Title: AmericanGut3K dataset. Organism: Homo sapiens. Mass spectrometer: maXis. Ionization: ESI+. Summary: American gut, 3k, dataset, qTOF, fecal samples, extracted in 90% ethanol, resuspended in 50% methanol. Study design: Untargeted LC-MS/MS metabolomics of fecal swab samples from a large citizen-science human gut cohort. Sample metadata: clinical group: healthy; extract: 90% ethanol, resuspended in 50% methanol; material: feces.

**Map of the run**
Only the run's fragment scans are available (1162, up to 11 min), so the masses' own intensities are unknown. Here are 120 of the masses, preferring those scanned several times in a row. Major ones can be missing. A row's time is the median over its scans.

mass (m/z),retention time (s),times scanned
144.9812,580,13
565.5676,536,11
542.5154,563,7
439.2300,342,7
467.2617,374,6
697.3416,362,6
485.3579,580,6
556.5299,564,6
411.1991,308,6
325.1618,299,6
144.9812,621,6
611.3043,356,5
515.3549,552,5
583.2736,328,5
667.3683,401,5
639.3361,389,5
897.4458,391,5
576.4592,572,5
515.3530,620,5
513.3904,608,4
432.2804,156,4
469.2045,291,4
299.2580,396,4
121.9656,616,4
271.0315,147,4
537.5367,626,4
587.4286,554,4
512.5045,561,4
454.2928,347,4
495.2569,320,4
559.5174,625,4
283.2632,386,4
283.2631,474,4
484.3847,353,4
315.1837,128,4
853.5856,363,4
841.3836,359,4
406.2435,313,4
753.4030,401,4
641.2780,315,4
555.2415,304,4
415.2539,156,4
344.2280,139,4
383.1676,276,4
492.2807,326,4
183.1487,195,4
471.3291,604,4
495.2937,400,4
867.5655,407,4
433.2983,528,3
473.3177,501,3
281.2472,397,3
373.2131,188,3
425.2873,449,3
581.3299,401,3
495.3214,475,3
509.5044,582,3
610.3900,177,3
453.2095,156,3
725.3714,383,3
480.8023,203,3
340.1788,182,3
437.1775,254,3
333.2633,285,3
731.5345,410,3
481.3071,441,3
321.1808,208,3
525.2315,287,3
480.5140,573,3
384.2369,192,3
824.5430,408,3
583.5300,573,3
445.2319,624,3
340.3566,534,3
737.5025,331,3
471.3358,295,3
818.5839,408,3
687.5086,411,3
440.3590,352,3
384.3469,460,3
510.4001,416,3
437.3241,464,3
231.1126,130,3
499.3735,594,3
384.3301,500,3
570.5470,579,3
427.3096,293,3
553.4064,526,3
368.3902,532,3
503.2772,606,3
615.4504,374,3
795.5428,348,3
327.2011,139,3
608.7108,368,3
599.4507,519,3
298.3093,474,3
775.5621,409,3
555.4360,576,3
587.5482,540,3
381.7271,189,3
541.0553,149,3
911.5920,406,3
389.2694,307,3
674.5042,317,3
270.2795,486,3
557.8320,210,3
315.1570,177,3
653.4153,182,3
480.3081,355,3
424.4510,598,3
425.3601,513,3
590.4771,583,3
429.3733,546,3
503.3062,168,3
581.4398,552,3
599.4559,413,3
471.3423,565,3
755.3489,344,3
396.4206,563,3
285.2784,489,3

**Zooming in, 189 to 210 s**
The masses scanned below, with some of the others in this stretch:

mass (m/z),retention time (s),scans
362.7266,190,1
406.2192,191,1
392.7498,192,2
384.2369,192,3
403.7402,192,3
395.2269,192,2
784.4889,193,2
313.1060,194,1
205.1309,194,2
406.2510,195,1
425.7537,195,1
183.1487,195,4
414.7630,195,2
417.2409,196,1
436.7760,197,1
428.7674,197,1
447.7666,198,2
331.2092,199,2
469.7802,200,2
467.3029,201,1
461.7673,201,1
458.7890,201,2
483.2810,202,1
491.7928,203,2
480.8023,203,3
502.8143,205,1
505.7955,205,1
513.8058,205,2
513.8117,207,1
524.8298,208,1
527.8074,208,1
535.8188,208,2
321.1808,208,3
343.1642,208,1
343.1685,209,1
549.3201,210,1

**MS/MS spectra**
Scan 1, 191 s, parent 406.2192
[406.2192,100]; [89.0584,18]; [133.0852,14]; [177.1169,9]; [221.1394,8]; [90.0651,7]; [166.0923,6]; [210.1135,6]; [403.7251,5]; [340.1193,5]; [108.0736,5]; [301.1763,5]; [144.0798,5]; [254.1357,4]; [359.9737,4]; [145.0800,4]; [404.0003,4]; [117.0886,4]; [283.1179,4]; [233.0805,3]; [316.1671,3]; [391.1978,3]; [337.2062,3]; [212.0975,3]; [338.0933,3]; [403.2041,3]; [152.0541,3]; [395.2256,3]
Best ion formula, uncertain: C20H33NNaO6+. Another ion of the same compound would help confirm this.

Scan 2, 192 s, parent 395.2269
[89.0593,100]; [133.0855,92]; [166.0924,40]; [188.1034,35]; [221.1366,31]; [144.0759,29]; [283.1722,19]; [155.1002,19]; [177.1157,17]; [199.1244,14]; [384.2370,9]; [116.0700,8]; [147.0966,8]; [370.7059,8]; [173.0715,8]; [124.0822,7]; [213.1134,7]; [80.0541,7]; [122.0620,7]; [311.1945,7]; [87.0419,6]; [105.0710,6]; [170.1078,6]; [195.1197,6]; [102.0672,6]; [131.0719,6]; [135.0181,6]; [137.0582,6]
Small ions: 144.0759 C5H10N3O2+, 116.0700 C5H10NO2+, 89.0593 C4H9O2+. Possible markers: 89.0593 (polyethylene glycol unit).

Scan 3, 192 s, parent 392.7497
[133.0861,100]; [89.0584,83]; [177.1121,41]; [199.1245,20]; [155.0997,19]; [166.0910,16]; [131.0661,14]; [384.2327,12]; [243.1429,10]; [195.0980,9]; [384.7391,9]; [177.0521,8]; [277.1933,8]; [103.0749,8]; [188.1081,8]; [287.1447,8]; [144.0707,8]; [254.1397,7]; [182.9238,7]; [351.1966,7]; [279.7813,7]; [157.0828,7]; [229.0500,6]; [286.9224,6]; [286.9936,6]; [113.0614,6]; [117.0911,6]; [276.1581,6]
Small ions: 133.0861 C6H13O3+, 117.0911 C6H13O2+. Possible markers: 133.0861 (polyethylene glycol unit).

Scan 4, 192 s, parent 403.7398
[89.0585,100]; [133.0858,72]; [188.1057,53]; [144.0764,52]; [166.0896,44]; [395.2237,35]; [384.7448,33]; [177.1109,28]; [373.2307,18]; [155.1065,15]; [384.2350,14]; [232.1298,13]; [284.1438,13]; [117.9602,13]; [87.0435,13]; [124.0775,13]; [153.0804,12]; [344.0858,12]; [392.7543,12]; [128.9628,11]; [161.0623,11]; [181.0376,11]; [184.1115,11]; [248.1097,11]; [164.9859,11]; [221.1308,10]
Small ions: 89.0585 C4H9O2+, 87.0435 C4H7O2+. Possible markers: 89.0585 (polyethylene glycol unit).

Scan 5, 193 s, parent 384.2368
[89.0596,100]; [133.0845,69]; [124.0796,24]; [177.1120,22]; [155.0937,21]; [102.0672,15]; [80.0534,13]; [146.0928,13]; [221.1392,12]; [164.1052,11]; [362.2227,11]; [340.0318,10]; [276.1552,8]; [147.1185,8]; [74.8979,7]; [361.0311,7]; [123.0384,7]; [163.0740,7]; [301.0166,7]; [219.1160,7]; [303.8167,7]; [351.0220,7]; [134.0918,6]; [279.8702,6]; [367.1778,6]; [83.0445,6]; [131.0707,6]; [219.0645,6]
Ion C20H34NO6+, likely [M+H]+ of C20H33NO6; structure open. This scan alone may not settle the call.
Fragment ions: 89.0596 = C4H9O2+; 131.0707 = C6H11O3+; 163.0740 = C10H11O2+; 177.1120 = C8H17O4+; 221.1392 = C10H21O5+

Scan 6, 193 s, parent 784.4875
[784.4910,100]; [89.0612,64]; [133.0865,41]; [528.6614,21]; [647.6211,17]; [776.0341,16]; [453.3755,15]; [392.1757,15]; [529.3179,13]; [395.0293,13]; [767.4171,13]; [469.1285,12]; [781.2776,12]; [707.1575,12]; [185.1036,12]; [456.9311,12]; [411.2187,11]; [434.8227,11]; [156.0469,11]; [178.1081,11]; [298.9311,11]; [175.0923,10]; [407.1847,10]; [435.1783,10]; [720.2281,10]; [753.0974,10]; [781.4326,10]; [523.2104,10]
Appears at about the same time as scan 5, and the two masses fit one molecule, C20H33NO6, as [M+H]+ there and [2M+NH4]+ here. From this scan alone: Best ion formula, uncertain: C34H74NO18+. This scan alone may not settle the call.

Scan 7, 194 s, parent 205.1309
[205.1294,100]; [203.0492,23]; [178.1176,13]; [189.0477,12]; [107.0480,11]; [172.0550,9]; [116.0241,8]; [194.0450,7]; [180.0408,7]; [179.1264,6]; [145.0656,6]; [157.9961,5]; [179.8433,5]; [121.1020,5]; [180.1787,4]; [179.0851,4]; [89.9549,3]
Composition C10H18N2NaO+; not identified further. This scan alone may not settle the call.

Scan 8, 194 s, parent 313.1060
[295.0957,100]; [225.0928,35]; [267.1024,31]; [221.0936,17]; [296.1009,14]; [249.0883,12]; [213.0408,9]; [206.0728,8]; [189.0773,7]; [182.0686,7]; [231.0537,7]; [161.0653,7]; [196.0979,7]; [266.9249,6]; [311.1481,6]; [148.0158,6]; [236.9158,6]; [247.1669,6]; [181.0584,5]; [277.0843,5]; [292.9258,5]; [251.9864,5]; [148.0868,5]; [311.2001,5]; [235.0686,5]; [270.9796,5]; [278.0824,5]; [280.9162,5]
Ion C18H17O5+, likely [M+H]+ of C18H16O5; structure open. This scan alone may not settle the call.
Fragment ions: 267.1024 = C17H15O3+; 277.0843 = C18H13O3+; 295.0957 = C18H15O4+

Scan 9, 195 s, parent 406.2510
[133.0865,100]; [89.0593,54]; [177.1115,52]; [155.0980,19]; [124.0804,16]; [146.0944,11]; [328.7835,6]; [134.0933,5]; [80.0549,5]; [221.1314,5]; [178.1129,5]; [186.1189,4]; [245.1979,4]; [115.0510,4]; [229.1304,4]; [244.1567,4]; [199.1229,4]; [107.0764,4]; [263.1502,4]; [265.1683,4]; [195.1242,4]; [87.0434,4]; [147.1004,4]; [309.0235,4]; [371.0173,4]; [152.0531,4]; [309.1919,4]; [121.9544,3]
Small ions: 133.0865 C6H13O3+, 89.0593 C4H9O2+. Possible markers: 133.0865 (polyethylene glycol unit), 89.0593 (polyethylene glycol unit).

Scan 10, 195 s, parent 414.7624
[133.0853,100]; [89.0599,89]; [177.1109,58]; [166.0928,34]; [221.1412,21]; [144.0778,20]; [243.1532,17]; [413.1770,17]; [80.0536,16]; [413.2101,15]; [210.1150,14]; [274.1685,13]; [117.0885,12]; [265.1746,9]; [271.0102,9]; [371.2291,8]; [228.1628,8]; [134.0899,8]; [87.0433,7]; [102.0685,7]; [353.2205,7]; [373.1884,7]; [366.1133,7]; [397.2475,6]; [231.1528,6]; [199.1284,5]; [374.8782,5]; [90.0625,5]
Small ions: 89.0599 C4H9O2+, 87.0433 C4H7O2+. Possible markers: 89.0599 (polyethylene glycol unit).

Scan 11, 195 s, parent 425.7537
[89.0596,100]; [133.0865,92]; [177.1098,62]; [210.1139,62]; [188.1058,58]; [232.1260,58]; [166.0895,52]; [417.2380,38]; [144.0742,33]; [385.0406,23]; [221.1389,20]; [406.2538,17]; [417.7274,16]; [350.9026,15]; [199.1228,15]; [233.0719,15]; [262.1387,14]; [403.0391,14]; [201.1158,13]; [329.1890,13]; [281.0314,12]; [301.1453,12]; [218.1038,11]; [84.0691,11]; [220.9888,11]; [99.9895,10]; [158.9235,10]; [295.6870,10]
Small ions: 133.0865 C6H13O3+, 89.0596 C4H9O2+. Possible markers: 133.0865 (polyethylene glycol unit), 89.0596 (polyethylene glycol unit).

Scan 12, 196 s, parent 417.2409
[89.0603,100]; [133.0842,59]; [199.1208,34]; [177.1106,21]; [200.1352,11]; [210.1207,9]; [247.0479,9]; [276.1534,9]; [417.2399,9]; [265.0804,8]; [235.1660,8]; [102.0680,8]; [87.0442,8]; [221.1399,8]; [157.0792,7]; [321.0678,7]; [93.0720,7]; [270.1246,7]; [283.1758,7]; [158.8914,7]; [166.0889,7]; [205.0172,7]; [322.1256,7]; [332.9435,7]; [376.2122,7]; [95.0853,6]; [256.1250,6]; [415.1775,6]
Small ions: 95.0853 C7H11+, 89.0603 C4H9O2+, 87.0442 C4H7O2+. Possible markers: 89.0603 (polyethylene glycol unit).

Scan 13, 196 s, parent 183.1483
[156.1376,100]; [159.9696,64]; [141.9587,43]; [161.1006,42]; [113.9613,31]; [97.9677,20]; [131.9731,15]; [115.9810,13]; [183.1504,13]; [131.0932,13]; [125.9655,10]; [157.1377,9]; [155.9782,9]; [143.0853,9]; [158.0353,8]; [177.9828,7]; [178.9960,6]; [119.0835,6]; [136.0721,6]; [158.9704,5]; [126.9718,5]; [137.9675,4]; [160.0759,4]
Ion C10H19N2O+, likely [M+H]+ of C10H18N2O; structure open. Some main peaks are unassigned, so the spectrum may be mixed.

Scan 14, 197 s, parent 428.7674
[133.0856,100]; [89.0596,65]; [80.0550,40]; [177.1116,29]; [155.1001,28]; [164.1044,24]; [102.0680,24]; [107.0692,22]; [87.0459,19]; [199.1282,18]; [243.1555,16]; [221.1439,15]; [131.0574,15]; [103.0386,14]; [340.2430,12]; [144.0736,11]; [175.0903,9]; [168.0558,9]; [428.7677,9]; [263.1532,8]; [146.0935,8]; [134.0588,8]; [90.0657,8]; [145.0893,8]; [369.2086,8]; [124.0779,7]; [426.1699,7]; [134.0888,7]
Small ions: 107.0692 C4H11O3+, 103.0386 C4H7O3+, 89.0596 C4H9O2+. Possible markers: 89.0596 (polyethylene glycol unit).

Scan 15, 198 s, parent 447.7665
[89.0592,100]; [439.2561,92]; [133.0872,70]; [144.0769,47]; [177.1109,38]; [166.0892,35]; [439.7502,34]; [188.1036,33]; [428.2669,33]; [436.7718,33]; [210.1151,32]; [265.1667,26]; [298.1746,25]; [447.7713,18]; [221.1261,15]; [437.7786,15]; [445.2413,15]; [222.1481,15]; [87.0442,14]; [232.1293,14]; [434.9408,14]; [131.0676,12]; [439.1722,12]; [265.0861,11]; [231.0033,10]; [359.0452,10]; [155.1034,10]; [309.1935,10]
Small ions: 89.0592 C4H9O2+, 87.0442 C4H7O2+. Possible markers: 89.0592 (polyethylene glycol unit).

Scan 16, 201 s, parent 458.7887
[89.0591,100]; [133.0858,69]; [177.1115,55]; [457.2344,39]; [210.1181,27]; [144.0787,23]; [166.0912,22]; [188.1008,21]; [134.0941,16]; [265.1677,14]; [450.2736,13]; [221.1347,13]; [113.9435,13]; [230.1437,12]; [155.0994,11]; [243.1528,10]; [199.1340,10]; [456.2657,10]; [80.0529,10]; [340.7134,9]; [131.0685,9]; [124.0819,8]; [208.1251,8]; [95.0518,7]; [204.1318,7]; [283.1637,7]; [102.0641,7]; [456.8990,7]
Small ions: 89.0591 C4H9O2+. Possible markers: 89.0591 (polyethylene glycol unit).

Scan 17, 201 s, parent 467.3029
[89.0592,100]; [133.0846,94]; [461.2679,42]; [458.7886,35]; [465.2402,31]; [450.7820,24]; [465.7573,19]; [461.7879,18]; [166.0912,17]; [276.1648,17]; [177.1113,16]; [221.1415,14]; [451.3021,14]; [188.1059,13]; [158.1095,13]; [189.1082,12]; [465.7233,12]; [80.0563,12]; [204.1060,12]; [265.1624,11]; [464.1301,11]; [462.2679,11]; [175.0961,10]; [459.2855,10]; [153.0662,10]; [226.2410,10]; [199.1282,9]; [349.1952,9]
Best ion formula, uncertain: C26H43O7+. This scan alone may not settle the call. Some main peaks are unassigned, so the spectrum may be mixed.

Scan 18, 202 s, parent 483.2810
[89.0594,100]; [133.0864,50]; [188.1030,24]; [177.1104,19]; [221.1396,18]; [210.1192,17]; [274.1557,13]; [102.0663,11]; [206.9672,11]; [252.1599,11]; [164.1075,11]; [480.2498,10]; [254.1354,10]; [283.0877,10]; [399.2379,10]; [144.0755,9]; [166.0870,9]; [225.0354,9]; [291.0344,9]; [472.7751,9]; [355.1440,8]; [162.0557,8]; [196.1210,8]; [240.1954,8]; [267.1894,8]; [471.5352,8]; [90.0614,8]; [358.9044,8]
Small ions: 166.0870 C9H12NO2+, 164.1075 C10H14NO+, 144.0755 C5H10N3O2+, 133.0864 C6H13O3+, 89.0594 C4H9O2+. Possible markers: 133.0864 (polyethylene glycol unit), 89.0594 (polyethylene glycol unit).

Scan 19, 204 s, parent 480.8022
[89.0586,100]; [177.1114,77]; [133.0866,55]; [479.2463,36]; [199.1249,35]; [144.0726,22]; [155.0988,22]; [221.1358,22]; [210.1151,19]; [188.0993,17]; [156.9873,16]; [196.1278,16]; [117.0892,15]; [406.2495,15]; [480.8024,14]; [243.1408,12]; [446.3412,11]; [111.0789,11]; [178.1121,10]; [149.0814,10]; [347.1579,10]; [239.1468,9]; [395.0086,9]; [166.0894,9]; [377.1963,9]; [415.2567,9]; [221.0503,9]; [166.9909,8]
Small ions: 133.0866 C6H13O3+, 89.0586 C4H9O2+. Possible markers: 133.0866 (polyethylene glycol unit), 89.0586 (polyethylene glycol unit).

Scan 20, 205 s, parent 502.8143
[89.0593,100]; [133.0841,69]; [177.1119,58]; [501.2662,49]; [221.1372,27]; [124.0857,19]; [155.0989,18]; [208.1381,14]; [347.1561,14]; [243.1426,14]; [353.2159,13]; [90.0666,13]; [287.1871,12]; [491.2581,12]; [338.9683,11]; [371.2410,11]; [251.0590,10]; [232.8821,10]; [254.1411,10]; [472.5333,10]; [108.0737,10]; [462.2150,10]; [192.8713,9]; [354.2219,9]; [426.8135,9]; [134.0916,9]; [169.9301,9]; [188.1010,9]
Small ions: 89.0593 C4H9O2+. Possible markers: 89.0593 (polyethylene glycol unit).

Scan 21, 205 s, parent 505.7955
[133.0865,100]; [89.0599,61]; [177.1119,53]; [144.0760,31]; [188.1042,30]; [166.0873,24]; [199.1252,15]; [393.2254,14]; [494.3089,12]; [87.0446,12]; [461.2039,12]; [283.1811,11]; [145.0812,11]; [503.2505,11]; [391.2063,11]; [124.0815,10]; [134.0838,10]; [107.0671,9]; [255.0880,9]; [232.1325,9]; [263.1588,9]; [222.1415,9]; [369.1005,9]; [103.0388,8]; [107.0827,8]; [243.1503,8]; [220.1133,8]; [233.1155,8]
Small ions: 144.0760 C5H10N3O2+, 133.0865 C6H13O3+, 103.0388 C4H7O3+, 89.0599 C4H9O2+, 87.0446 C4H7O2+. Possible markers: 133.0865 (polyethylene glycol unit), 89.0599 (polyethylene glycol unit).

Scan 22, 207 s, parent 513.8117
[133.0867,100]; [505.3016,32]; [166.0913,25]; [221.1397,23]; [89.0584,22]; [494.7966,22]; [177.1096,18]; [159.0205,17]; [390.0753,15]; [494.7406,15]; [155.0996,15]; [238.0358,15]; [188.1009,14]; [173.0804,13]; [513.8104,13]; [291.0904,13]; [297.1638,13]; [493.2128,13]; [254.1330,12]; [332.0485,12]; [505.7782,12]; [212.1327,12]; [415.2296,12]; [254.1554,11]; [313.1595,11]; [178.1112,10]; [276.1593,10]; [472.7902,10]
Small ions: 133.0867 C6H13O3+. Possible markers: 133.0867 (polyethylene glycol unit).

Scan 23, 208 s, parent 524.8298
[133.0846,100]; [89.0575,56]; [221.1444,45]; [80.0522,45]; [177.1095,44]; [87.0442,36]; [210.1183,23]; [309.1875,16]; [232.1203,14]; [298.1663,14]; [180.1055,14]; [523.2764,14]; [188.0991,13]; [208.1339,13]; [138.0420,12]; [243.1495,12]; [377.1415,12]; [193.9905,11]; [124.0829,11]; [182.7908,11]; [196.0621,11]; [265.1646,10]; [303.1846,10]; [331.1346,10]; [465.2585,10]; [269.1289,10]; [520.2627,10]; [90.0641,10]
Small ions: 87.0442 C4H7O2+.

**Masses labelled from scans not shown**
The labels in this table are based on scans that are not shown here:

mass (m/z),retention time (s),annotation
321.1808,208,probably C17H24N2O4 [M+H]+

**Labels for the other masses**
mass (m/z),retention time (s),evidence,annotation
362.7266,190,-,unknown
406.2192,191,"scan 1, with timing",probably [M+Na]+ of the molecule that gives 384.2369 (C20H33NO6)
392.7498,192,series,"probably a PEG-type polymer or detergent, one of a series 44.026 Da apart in neutral mass"
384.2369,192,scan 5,probably C20H33NO6 [M+H]+
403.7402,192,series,"probably a PEG-type polymer or detergent, one of a series 44.026 Da apart in neutral mass"
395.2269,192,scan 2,unknown
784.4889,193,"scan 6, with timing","tentatively C34H74NO18+, though it may just be [2M+NH4]+ of the molecule that gives 384.2369 (C20H33NO6)"
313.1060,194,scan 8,probably C18H16O5 [M+H]+
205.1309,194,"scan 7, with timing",probably [M+Na]+ of the molecule that gives 183.1487 (C10H18N2O)
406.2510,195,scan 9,unknown
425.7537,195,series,"probably a PEG-type polymer or detergent, one of a series 44.026 Da apart in neutral mass"
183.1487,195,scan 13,probably C10H18N2O [M+H]+ (the spectrum may be mixed)
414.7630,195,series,"probably a PEG-type polymer or detergent, one of a series 44.026 Da apart in neutral mass"
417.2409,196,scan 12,unknown
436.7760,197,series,"probably a PEG-type polymer or detergent, one of a series 44.026 Da apart in neutral mass"
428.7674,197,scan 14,unknown
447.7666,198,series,"probably a PEG-type polymer or detergent, one of a series 44.026 Da apart in neutral mass"
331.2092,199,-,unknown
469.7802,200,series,"probably a PEG-type polymer or detergent, one of a series 44.026 Da apart in neutral mass"
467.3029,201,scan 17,tentatively C26H43O7+ (the spectrum may be mixed)
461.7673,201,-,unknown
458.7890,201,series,"probably a PEG-type polymer or detergent, one of a series 44.026 Da apart in neutral mass"
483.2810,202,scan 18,unknown
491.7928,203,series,"probably a PEG-type polymer or detergent, one of a series 44.026 Da apart in neutral mass"
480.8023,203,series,"probably a PEG-type polymer or detergent, one of a series 44.026 Da apart in neutral mass"
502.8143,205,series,"probably a PEG-type polymer or detergent, one of a series 44.026 Da apart in neutral mass"
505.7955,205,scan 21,unknown
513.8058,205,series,"probably a PEG-type polymer or detergent, one of a series 44.026 Da apart in neutral mass"
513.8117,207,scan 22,unknown
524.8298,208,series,"probably a PEG-type polymer or detergent, one of a series 44.026 Da apart in neutral mass"
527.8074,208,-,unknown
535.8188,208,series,"probably a PEG-type polymer or detergent, one of a series 44.026 Da apart in neutral mass"
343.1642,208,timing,probably [M+Na]+ of the molecule that gives 321.1808 (C17H24N2O4)
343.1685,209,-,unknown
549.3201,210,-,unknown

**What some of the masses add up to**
- At 192 s, 2 masses probably come from one molecule, C20H33NO6: 384.2369 [M+H]+ and 406.2192 [M+Na]+.
- At 195 s, 2 masses probably come from one molecule, C10H18N2O: 183.1487 [M+H]+ and 205.1309 [M+Na]+.
- At 208 s, 2 masses probably come from one molecule, C17H24N2O4: 321.1808 [M+H]+ and 343.1642 [M+Na]+.